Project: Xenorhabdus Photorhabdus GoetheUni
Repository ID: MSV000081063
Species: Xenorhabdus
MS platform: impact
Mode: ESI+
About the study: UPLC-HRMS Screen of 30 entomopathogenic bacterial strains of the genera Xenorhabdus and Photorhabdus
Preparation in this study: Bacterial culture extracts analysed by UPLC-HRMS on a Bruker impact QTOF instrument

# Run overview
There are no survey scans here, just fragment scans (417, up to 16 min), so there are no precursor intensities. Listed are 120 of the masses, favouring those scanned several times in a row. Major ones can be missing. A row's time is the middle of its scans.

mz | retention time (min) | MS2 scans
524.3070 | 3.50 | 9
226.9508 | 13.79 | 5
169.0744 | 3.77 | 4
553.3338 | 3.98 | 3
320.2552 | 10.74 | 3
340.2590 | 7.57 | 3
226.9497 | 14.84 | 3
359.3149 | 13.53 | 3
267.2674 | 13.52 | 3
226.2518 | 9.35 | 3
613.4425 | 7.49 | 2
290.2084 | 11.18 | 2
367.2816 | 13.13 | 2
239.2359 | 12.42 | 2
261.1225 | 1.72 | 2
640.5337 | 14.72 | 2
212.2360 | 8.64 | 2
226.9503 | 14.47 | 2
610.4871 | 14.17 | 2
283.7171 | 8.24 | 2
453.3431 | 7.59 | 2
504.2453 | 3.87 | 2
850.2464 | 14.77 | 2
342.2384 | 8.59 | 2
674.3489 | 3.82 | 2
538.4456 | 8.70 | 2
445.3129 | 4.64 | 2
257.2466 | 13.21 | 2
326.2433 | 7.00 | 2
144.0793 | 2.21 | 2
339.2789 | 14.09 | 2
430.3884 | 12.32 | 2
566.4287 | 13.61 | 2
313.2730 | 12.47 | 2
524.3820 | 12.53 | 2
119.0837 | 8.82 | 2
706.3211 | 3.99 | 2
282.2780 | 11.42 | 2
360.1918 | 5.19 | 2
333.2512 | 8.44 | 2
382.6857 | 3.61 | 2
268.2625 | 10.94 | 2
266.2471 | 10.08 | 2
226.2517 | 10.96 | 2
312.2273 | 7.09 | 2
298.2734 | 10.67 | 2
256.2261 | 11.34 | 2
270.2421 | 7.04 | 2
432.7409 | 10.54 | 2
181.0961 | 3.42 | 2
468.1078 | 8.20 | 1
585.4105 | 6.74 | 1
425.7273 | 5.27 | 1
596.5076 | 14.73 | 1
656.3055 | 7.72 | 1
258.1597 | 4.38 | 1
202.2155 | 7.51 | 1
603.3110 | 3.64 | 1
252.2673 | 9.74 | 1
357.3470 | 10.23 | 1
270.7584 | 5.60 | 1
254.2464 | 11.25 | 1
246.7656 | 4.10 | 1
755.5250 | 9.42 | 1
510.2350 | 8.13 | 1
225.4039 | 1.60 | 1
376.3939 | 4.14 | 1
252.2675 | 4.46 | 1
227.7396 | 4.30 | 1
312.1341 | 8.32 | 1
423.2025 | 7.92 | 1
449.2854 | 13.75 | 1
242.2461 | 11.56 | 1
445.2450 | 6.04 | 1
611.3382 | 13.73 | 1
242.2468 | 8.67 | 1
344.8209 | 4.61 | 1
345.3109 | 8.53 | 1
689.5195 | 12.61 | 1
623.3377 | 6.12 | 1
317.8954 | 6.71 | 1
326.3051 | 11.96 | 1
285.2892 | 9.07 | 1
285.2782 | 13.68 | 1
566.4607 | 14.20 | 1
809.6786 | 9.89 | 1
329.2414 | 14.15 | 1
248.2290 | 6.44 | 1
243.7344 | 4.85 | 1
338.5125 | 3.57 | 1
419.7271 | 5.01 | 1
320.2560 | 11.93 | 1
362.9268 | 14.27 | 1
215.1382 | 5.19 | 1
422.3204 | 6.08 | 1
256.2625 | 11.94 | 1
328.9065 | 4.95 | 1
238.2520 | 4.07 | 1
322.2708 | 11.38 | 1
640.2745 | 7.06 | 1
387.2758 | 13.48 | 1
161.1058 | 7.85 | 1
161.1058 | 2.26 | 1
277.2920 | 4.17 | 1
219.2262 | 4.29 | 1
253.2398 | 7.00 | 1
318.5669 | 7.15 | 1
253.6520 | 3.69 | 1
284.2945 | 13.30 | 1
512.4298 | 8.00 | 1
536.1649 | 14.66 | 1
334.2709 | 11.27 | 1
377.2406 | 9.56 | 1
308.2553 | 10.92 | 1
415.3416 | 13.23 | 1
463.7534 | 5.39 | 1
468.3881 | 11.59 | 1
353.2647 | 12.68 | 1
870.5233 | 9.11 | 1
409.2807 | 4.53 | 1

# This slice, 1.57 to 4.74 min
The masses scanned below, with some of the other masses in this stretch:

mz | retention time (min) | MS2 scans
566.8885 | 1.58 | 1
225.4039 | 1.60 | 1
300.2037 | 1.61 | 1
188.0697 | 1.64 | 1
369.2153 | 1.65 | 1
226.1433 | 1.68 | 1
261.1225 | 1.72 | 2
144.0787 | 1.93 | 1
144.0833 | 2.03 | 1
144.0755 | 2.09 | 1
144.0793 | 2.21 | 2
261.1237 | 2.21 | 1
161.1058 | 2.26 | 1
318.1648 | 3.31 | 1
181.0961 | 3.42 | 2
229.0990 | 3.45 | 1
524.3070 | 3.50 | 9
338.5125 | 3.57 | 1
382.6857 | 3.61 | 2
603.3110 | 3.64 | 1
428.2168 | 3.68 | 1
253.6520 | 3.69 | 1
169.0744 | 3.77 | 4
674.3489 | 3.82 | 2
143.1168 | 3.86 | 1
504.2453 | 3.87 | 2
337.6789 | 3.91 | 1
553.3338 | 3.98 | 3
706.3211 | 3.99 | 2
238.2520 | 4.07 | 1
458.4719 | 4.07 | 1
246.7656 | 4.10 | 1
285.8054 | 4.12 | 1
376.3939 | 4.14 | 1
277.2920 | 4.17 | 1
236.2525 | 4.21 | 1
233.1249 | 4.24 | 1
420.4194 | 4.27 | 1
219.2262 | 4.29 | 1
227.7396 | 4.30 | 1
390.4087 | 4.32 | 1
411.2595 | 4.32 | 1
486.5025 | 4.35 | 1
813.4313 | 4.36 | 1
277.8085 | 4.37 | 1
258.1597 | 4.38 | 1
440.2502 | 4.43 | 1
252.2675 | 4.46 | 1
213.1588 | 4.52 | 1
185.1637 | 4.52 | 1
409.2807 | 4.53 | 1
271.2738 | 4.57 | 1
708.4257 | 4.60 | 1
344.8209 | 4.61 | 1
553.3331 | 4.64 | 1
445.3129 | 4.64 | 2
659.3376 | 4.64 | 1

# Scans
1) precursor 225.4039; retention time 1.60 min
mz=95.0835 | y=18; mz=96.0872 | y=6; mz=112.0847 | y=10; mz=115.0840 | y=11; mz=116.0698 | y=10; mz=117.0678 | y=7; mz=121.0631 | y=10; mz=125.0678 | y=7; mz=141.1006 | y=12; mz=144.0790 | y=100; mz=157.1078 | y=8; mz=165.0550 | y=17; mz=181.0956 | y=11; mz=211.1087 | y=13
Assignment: Formula: undetermined. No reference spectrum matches.

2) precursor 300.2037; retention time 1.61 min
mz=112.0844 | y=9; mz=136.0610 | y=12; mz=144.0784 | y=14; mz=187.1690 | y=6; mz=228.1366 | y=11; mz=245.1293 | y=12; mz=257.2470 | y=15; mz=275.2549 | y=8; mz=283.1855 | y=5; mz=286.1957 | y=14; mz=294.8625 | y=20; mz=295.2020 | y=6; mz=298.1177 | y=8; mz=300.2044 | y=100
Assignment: Formula: undetermined. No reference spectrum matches.

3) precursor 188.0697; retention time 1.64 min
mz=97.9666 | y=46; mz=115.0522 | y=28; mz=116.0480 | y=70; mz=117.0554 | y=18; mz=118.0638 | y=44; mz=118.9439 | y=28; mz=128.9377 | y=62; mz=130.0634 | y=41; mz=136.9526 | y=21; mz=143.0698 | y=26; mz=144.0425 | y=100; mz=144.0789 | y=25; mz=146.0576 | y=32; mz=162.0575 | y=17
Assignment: Assigned product ions: 146.0576 C9H8NO+, 144.0425 C9H6NO+, 130.0634 C9H8N+, 118.0638 C8H8N+, 116.0480 C8H6N+, 115.0522 C9H7+. Ion formula C11H10NO2+; adduct and structure open. Confidence 0.98.

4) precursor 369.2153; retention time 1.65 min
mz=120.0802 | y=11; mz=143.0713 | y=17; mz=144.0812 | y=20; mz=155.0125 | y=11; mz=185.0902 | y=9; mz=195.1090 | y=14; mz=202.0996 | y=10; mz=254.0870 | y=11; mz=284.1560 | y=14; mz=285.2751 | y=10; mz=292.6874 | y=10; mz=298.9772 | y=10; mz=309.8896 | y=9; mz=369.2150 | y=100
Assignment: Peaks explained: 195.1090 C10H15N2O2+, 185.0902 C8H13N2O3+, 144.0812 C10H10N+, 120.0802 C8H10N+. Ion formula probably C22H29N2O3+.

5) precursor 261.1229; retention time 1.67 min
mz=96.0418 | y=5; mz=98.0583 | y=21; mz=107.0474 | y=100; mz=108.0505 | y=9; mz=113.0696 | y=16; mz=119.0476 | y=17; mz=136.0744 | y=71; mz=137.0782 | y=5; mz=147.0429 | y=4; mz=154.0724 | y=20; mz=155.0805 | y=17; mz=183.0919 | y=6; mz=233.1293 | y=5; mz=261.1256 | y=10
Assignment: Characteristic ions: 136.0744 tyrosine immonium, 107.0474 hydroxybenzyl. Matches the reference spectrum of cyclo(tyrosyl-prolyl). Formula C14H16N2O3, ion [M+H]+, structure O=C1C(Cc2ccc(O)cc2)N=C(O)C2CCCN12.

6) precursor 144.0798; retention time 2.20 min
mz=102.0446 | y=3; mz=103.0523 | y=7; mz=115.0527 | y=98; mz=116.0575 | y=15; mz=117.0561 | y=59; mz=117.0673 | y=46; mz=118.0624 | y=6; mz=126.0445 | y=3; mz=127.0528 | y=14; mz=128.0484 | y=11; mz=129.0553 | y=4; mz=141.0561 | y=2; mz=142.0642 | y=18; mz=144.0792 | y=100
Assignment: Ion formula C10H10N+; adduct and structure open. Confidence 0.98.

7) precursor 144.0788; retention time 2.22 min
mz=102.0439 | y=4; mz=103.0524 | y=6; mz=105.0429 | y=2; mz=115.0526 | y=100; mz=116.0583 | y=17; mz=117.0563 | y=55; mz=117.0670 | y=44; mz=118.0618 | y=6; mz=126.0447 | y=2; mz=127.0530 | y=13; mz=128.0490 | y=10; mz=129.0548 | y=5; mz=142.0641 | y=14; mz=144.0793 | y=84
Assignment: Ion formula C10H10N+; adduct and structure open. Confidence 0.92.

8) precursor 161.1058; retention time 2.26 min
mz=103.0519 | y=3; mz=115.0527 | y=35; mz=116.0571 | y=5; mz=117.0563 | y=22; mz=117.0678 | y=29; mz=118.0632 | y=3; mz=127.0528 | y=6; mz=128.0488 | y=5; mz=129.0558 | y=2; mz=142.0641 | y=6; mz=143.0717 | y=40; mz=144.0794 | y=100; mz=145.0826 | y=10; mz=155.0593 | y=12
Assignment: Losses from the precursor: NH3 to 144.0794. [M+H]+ of C10H12N2; best candidate, uncertain: Tryptamine, NCCc1c[nH]c2ccccc12. A better scan would help confirm this. Confidence 0.62.
Structure candidates for C10H12N2 [M+H]+, most likely first:
  Tryptamine, NCCc1c[nH]c2ccccc12, p=0.62
  something else, p=0.38

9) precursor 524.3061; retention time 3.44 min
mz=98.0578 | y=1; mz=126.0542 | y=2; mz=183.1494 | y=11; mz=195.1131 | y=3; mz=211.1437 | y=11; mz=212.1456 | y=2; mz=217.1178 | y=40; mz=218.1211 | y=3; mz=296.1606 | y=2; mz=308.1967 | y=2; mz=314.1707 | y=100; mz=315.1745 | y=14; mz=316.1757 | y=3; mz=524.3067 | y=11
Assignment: Likely formula C25H41N5O7 ([M+H]+, ion C25H42N5O7+). Confidence 0.99. Class: Polypeptides.
Structure candidates for C25H41N5O7 [M+H]+, most likely first:
  CCC(C)C(NC(=O)C1CCCN1)C(=O)N1CCCC1C(=O)N1CCCC1C(=O)NC(C(=O)O)C(C)O (in silico), p=0.16
  CC(C)CC(NC(=O)C1CCCN1)C(=O)N1CCCC1C(=O)N1CCCC1C(=O)NC(C(=O)O)C(C)O (in silico), p=0.08
  something else, p=0.76

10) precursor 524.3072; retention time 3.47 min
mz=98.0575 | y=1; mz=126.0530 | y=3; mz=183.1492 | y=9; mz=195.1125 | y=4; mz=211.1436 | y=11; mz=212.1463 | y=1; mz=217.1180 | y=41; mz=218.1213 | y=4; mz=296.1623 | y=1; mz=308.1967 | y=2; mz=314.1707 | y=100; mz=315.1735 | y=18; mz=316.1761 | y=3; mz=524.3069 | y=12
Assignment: Assigned ions: 211.1436 C11H19N2O2+, 183.1492 C10H19N2O+. Likely formula C25H41N5O7 ([M+H]+, ion C25H42N5O7+). Confidence 0.99.
Structure candidates for C25H41N5O7 [M+H]+, most likely first:
  CCC(C)C(NC(=O)C1CCCN1)C(=O)N1CCCC1C(=O)N1CCCC1C(=O)NC(C(=O)O)C(C)O (in silico), p=0.16
  CC(C)CC(NC(=O)C1CCCN1)C(=O)N1CCCC1C(=O)N1CCCC1C(=O)NC(C(=O)O)C(C)O (in silico), p=0.08
  something else, p=0.76

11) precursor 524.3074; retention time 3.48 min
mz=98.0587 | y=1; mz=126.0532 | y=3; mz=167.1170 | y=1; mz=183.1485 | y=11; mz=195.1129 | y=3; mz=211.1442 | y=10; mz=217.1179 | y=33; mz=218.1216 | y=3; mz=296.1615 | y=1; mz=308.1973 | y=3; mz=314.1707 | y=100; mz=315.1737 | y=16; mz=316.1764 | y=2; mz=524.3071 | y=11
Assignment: Likely formula C25H41N5O7 ([M+H]+, ion C25H42N5O7+). Confidence 0.99. Class: Polypeptides.
Structure candidates for C25H41N5O7 [M+H]+, most likely first:
  CCC(C)C(NC(=O)C1CCCN1)C(=O)N1CCCC1C(=O)N1CCCC1C(=O)NC(C(=O)O)C(C)O (in silico), p=0.16
  CC(C)CC(NC(=O)C1CCCN1)C(=O)N1CCCC1C(=O)N1CCCC1C(=O)NC(C(=O)O)C(C)O (in silico), p=0.08
  something else, p=0.76

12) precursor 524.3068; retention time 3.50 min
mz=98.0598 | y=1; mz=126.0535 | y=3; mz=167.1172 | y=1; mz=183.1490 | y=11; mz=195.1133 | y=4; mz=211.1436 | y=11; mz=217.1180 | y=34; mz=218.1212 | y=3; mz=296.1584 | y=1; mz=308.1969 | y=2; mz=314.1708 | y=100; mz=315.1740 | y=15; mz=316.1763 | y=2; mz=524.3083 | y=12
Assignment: Assigned ions: 211.1436 C11H19N2O2+, 183.1490 C10H19N2O+. Likely formula C25H41N5O7 ([M+H]+, ion C25H42N5O7+). Confidence 0.99. Class: Polypeptides.
Structure candidates for C25H41N5O7 [M+H]+, most likely first:
  CCC(C)C(NC(=O)C1CCCN1)C(=O)N1CCCC1C(=O)N1CCCC1C(=O)NC(C(=O)O)C(C)O (in silico), p=0.16
  CC(C)CC(NC(=O)C1CCCN1)C(=O)N1CCCC1C(=O)N1CCCC1C(=O)NC(C(=O)O)C(C)O (in silico), p=0.08
  something else, p=0.76

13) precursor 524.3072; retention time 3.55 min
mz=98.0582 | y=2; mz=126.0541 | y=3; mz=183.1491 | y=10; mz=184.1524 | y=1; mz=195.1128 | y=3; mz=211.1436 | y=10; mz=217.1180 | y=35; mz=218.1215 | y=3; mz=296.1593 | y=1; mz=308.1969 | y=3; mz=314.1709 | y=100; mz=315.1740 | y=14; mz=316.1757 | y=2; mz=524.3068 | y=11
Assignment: Fragments: 211.1436 C11H19N2O2+, 183.1491 C10H19N2O+. Likely formula C25H41N5O7 ([M+H]+, ion C25H42N5O7+). Confidence 0.99.
Structure candidates for C25H41N5O7 [M+H]+, most likely first:
  CCC(C)C(NC(=O)C1CCCN1)C(=O)N1CCCC1C(=O)N1CCCC1C(=O)NC(C(=O)O)C(C)O (in silico), p=0.16
  CC(C)CC(NC(=O)C1CCCN1)C(=O)N1CCCC1C(=O)N1CCCC1C(=O)NC(C(=O)O)C(C)O (in silico), p=0.08
  something else, p=0.76

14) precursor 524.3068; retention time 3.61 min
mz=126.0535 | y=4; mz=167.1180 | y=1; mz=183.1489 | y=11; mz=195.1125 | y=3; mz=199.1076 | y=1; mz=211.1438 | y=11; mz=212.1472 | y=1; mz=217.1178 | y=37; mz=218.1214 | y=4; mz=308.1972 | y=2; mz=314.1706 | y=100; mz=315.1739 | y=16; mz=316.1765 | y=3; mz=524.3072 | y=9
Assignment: Likely formula C25H41N5O7 ([M+H]+, ion C25H42N5O7+). Confidence 0.99.
Structure candidates for C25H41N5O7 [M+H]+, most likely first:
  CCC(C)C(NC(=O)C1CCCN1)C(=O)N1CCCC1C(=O)N1CCCC1C(=O)NC(C(=O)O)C(C)O (in silico), p=0.16
  CC(C)CC(NC(=O)C1CCCN1)C(=O)N1CCCC1C(=O)N1CCCC1C(=O)NC(C(=O)O)C(C)O (in silico), p=0.08
  something else, p=0.76

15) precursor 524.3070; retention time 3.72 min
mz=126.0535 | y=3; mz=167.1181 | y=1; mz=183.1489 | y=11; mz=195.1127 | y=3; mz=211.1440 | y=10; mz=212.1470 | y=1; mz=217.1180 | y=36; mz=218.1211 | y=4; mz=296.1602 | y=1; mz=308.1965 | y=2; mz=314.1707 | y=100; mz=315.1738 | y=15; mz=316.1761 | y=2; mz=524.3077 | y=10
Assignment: Likely formula C25H41N5O7 ([M+H]+, ion C25H42N5O7+). Confidence 0.99.
Structure candidates for C25H41N5O7 [M+H]+, most likely first:
  CCC(C)C(NC(=O)C1CCCN1)C(=O)N1CCCC1C(=O)N1CCCC1C(=O)NC(C(=O)O)C(C)O (in silico), p=0.16
  CC(C)CC(NC(=O)C1CCCN1)C(=O)N1CCCC1C(=O)N1CCCC1C(=O)NC(C(=O)O)C(C)O (in silico), p=0.08
  something else, p=0.76

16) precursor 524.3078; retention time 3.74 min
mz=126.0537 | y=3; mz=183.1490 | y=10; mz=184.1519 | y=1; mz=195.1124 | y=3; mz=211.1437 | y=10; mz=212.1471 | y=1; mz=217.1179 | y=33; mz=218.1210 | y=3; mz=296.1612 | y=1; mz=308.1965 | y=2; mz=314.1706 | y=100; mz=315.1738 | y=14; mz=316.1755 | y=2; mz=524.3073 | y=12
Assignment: Likely formula C25H41N5O7 ([M+H]+, ion C25H42N5O7+). Confidence 0.98. Class: Polypeptides.
Structure candidates for C25H41N5O7 [M+H]+, most likely first:
  CCC(C)C(NC(=O)C1CCCN1)C(=O)N1CCCC1C(=O)N1CCCC1C(=O)NC(C(=O)O)C(C)O (in silico), p=0.16
  CC(C)CC(NC(=O)C1CCCN1)C(=O)N1CCCC1C(=O)N1CCCC1C(=O)NC(C(=O)O)C(C)O (in silico), p=0.08
  something else, p=0.76

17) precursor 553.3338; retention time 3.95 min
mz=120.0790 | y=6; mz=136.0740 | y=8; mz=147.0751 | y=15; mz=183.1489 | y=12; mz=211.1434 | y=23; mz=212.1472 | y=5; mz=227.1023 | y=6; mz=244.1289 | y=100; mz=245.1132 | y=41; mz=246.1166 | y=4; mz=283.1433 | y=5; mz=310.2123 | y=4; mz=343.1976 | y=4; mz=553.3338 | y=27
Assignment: Likely formula C26H44N6O7 ([M+H]+, ion C26H45N6O7+). Confidence 0.98.
Structure candidates for C26H44N6O7 [M+H]+, most likely first:
  CC(C)CC(N)C(=O)N1CCCC1C(=O)NC(C(=O)N1CCCC1C(=O)NC(CCC(N)=O)C(=O)O)C(C)C, p=0.49
  CCC(C)C(N)C(=O)N1CCCC1C(=O)NC(C(=O)N1CCCC1C(=O)NC(CCC(N)=O)C(=O)O)C(C)C (in silico), p=0.04
  something else, p=0.47

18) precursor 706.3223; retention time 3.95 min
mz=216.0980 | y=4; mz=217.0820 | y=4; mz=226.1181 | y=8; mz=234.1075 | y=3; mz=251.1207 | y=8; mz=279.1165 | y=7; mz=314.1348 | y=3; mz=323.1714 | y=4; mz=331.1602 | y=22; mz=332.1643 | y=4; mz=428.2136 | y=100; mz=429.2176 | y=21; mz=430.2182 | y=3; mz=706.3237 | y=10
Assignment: Likely formula C32H47N7O9S ([M+H]+, ion C32H48N7O9S+). Confidence 0.98.
Structure candidates for C32H47N7O9S [M+H]+, most likely first:
  CSCCC(N)C(=O)NC(Cc1ccccc1)C(=O)N1CCCC1C(=O)N1CCCC1C(=O)NC(CCC(N)=O)C(=O)NC(CO)C(=O)O (in silico), p=0.21
  something else, p=0.79

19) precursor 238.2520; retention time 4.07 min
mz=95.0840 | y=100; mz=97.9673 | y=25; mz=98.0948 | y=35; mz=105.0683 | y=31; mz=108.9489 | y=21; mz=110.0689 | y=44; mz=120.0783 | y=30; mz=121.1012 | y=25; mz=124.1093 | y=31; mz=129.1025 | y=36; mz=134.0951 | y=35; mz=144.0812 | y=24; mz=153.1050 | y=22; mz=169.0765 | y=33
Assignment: Fragment formulas: 124.1093 C8H14N+, 121.1012 C9H13+, 98.0948 C6H12N+, 95.0840 C7H11+. Ion formula probably C16H32N+. Much of the strong signal is not assigned to this ion.

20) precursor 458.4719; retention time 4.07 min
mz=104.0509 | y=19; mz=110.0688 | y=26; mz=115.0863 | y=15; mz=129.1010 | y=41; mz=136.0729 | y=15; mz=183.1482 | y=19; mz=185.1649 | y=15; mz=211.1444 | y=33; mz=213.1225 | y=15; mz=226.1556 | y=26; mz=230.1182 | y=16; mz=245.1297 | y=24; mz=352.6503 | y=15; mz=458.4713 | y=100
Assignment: By mass alone: 115.0863 C5H11N2O+. Formula: undetermined. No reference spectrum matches.

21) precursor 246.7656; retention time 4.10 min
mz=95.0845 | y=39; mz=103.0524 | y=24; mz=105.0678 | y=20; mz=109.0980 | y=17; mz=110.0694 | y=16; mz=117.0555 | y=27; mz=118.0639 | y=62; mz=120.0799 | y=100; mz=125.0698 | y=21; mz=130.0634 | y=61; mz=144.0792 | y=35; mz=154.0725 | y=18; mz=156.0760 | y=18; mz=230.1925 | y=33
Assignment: Formula: undetermined. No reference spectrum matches.

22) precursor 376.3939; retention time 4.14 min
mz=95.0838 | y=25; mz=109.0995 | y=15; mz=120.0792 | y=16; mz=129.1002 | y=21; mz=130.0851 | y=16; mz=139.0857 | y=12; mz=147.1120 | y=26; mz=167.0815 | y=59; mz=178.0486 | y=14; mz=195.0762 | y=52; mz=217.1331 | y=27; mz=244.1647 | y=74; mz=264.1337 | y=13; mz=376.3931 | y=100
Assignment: Formula: undetermined. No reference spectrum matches.

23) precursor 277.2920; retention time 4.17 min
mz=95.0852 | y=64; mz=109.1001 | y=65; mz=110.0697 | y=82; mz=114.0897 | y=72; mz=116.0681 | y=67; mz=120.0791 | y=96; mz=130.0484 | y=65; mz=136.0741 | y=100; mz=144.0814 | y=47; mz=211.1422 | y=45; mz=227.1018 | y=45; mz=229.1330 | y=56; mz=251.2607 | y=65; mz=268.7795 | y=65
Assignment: Formula: undetermined. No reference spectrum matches.

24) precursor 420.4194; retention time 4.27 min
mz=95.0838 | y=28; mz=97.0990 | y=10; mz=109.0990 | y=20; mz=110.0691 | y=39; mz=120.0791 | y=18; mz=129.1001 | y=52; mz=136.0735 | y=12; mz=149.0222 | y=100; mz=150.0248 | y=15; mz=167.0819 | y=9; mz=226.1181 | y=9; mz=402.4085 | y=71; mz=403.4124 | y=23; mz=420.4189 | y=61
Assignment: Losses from the precursor: H2O to 402.4085. By mass alone: 97.0990 C7H13+. Formula: undetermined. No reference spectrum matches.

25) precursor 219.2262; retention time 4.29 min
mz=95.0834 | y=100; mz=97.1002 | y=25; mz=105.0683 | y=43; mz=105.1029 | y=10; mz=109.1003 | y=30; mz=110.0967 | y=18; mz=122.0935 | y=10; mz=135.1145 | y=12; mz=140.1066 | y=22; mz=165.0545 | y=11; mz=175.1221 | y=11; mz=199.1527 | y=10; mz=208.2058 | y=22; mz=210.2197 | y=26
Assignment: Formula: undetermined. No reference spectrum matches.

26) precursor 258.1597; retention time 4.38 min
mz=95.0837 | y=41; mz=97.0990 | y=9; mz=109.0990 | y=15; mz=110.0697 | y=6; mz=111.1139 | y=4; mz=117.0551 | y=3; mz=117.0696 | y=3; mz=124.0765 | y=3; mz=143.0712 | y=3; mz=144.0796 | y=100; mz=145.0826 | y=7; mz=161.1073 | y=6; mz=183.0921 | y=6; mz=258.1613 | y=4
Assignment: Ranked ion formulas (unconfirmed): C15H20N3O+, score 0.75. The first would be C15H19N3O as [M+H]+. If C15H20N3O+: fragment formulas: 161.1073 C10H13N2+, 144.0796 C10H10N+, 110.0697 C5H8N3+, 109.0990 C8H13+, 97.0990 C7H13+, 95.0837 C7H11+. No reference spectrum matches.

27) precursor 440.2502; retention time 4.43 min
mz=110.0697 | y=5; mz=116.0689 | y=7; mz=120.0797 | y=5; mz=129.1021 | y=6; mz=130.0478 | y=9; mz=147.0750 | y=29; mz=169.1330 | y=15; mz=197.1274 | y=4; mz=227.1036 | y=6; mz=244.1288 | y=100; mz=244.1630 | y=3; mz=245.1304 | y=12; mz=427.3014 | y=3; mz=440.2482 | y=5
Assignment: Assigned product ions: 169.1330 C9H17N2O+, 147.0750 C5H11N2O3+, 130.0478 C5H8NO3+. Likely formula C20H33N5O6 ([M+H]+, ion C20H34N5O6+). Confidence 0.95.
Structure candidates for C20H33N5O6 [M+H]+, most likely first:
  CC(C)C(NC(=O)C1CCCN1)C(=O)N1CCCC1C(=O)NC(CCC(N)=O)C(=O)O (in silico), p=0.24
  something else, p=0.76

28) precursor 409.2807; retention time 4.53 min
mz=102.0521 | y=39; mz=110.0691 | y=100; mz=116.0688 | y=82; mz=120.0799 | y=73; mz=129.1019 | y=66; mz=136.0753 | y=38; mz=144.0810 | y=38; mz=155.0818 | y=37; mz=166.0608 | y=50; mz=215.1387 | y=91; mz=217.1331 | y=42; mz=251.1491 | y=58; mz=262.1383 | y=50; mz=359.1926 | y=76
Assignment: By mass alone: 116.0688 C5H10NO2+. Formula: undetermined. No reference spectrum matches.

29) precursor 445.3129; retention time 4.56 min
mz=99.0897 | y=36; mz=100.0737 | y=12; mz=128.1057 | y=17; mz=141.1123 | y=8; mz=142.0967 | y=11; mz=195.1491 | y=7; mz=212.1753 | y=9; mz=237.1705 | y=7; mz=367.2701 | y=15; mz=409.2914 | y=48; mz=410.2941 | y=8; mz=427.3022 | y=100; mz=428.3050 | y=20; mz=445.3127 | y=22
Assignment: Ion formula C20H41N6O5+; adduct and structure open. Another ion of the same compound would help confirm this. Confidence 0.90.

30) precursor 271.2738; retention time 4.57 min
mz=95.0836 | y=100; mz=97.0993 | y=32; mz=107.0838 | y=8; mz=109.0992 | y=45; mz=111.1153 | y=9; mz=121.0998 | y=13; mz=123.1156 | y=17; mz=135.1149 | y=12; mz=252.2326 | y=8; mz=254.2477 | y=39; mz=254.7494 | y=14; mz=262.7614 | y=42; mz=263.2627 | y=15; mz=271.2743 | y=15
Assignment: Losses from the precursor: NH3 to 254.2477. Fragment formulas: 254.2477 C16H32NO+, 109.0992 C8H13+, 95.0836 C7H11+. Ion formula probably C16H35N2O+. Confidence 0.65.

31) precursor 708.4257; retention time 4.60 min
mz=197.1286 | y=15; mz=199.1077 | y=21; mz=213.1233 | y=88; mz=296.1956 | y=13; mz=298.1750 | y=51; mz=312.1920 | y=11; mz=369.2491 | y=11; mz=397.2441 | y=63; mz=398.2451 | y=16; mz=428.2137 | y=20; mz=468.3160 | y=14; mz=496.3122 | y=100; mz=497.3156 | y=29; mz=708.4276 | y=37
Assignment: Likely CC(C)C(NC(=O)C(NC(=O)C1CCCN1C(=O)C(N)C(C)O)C(C)C)C(=O)NC(C(=O)N1CCCC1C(=O)N1CCCC1C(=O)O)C(C)C or a close isomer (C34H57N7O9, [M+H]+). Confidence 0.78. Class: Polypeptides.

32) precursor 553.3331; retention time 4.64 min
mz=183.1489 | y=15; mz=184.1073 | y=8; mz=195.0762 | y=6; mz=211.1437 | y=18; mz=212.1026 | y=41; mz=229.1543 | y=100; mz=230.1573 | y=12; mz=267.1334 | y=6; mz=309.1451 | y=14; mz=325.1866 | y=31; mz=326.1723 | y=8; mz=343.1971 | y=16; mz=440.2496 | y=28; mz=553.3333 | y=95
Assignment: Peaks explained: 325.1866 C15H25N4O4+, 309.1451 C15H21N2O5+, 183.1489 C10H19N2O+. Likely formula C26H44N6O7 ([M+H]+, ion C26H45N6O7+). Confidence 1.00.

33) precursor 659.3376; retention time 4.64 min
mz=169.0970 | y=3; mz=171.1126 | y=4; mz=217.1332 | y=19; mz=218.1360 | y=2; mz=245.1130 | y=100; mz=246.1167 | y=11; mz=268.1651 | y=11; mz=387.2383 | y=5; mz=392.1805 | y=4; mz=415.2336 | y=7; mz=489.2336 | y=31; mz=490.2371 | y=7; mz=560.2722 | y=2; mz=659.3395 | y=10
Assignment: Fragment formulas: 217.1332 C13H17N2O+, 171.1126 C8H15N2O2+. Likely CC(NC(=O)C(N)C(C)C)C(=O)N1CCCC1C(=O)NC(Cc1ccccc1)C(=O)N1CCCC1C(=O)NC(CCC(=O)O)C(=O)O or a close isomer (C32H46N6O9, [M+H]+). Confidence 0.80. Class: Carboxylic acids and derivatives.

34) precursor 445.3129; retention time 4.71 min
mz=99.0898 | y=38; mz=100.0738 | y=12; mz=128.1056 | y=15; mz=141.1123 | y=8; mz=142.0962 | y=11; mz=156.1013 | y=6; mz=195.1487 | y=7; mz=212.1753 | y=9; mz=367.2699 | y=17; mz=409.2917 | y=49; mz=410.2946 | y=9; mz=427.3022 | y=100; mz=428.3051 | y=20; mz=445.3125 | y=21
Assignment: Losses from the precursor: H2O to 427.3022, 2 H2O to 409.2917. Ion formula probably C20H41N6O5+. Another ion of the same compound would help confirm this. Confidence 0.83.

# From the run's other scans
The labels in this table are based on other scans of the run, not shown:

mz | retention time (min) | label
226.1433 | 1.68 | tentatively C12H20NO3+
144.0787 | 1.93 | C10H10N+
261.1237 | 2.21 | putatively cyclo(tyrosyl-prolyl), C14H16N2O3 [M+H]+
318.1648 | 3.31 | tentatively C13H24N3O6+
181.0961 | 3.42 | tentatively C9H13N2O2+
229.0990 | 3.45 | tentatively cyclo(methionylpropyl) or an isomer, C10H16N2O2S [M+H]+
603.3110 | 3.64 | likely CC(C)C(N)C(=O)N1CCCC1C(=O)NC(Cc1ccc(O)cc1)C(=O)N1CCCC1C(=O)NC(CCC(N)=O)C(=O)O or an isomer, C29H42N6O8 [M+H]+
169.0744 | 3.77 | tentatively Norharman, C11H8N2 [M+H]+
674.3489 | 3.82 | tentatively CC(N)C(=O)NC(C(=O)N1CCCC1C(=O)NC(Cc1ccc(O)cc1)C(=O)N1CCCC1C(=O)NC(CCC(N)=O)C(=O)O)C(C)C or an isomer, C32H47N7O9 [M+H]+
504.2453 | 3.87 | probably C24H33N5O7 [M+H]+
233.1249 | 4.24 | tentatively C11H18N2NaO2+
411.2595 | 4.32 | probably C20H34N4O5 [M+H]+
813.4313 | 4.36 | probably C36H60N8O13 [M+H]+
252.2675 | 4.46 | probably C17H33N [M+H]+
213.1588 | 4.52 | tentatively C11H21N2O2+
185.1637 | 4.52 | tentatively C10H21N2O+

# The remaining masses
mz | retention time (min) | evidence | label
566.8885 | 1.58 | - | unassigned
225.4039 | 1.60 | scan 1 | unassigned
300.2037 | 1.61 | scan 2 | unassigned
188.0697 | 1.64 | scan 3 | C11H10NO2+
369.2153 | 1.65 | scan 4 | tentatively C22H29N2O3+
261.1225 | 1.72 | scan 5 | putatively cyclo(tyrosyl-prolyl), C14H16N2O3 [M+H]+
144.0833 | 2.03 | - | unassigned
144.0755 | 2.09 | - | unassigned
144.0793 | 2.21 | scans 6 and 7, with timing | probably [M+H-NH3]+ of the molecule that gives 161.1058 (tentatively Tryptamine)
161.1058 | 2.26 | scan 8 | tentatively Tryptamine, C10H12N2 [M+H]+
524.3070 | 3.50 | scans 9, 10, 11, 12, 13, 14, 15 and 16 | probably C25H41N5O7 [M+H]+
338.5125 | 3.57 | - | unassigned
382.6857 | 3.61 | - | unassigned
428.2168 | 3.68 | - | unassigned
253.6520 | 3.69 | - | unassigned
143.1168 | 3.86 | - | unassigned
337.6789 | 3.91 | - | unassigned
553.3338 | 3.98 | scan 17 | probably C26H44N6O7 [M+H]+
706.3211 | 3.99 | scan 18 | probably C32H47N7O9S [M+H]+
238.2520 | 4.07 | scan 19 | tentatively C16H32N+ (the spectrum may be mixed)
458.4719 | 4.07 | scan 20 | unassigned
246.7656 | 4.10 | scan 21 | unassigned
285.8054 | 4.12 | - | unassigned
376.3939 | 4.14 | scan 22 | unassigned
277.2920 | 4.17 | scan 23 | unassigned
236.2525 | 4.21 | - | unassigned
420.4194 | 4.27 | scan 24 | unassigned
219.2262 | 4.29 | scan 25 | unassigned
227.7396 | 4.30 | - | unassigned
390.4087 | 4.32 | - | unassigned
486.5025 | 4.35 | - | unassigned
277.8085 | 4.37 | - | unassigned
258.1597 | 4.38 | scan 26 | unassigned
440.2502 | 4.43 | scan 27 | probably C20H33N5O6 [M+H]+
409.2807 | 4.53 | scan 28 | unassigned
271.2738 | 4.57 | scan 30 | tentatively C16H35N2O+
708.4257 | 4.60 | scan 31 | likely CC(C)C(NC(=O)C(NC(=O)C1CCCN1C(=O)C(N)C(C)O)C(C)C)C(=O)NC(C(=O)N1CCCC1C(=O)N1CCCC1C(=O)O)C(C)C or an isomer, C34H57N7O9 [M+H]+
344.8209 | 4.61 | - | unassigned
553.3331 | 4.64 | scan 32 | probably C26H44N6O7 [M+H]+
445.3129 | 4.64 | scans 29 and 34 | probably C20H41N6O5+
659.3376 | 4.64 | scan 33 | likely CC(NC(=O)C(N)C(C)C)C(=O)N1CCCC1C(=O)NC(Cc1ccccc1)C(=O)N1CCCC1C(=O)NC(CCC(=O)O)C(=O)O or an isomer, C32H46N6O9 [M+H]+

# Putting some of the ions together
- At 2.26 min, 2 masses probably come from one molecule, tentatively Tryptamine (C10H12N2): 161.1058 [M+H]+ and 144.0793 [M+H-NH3]+.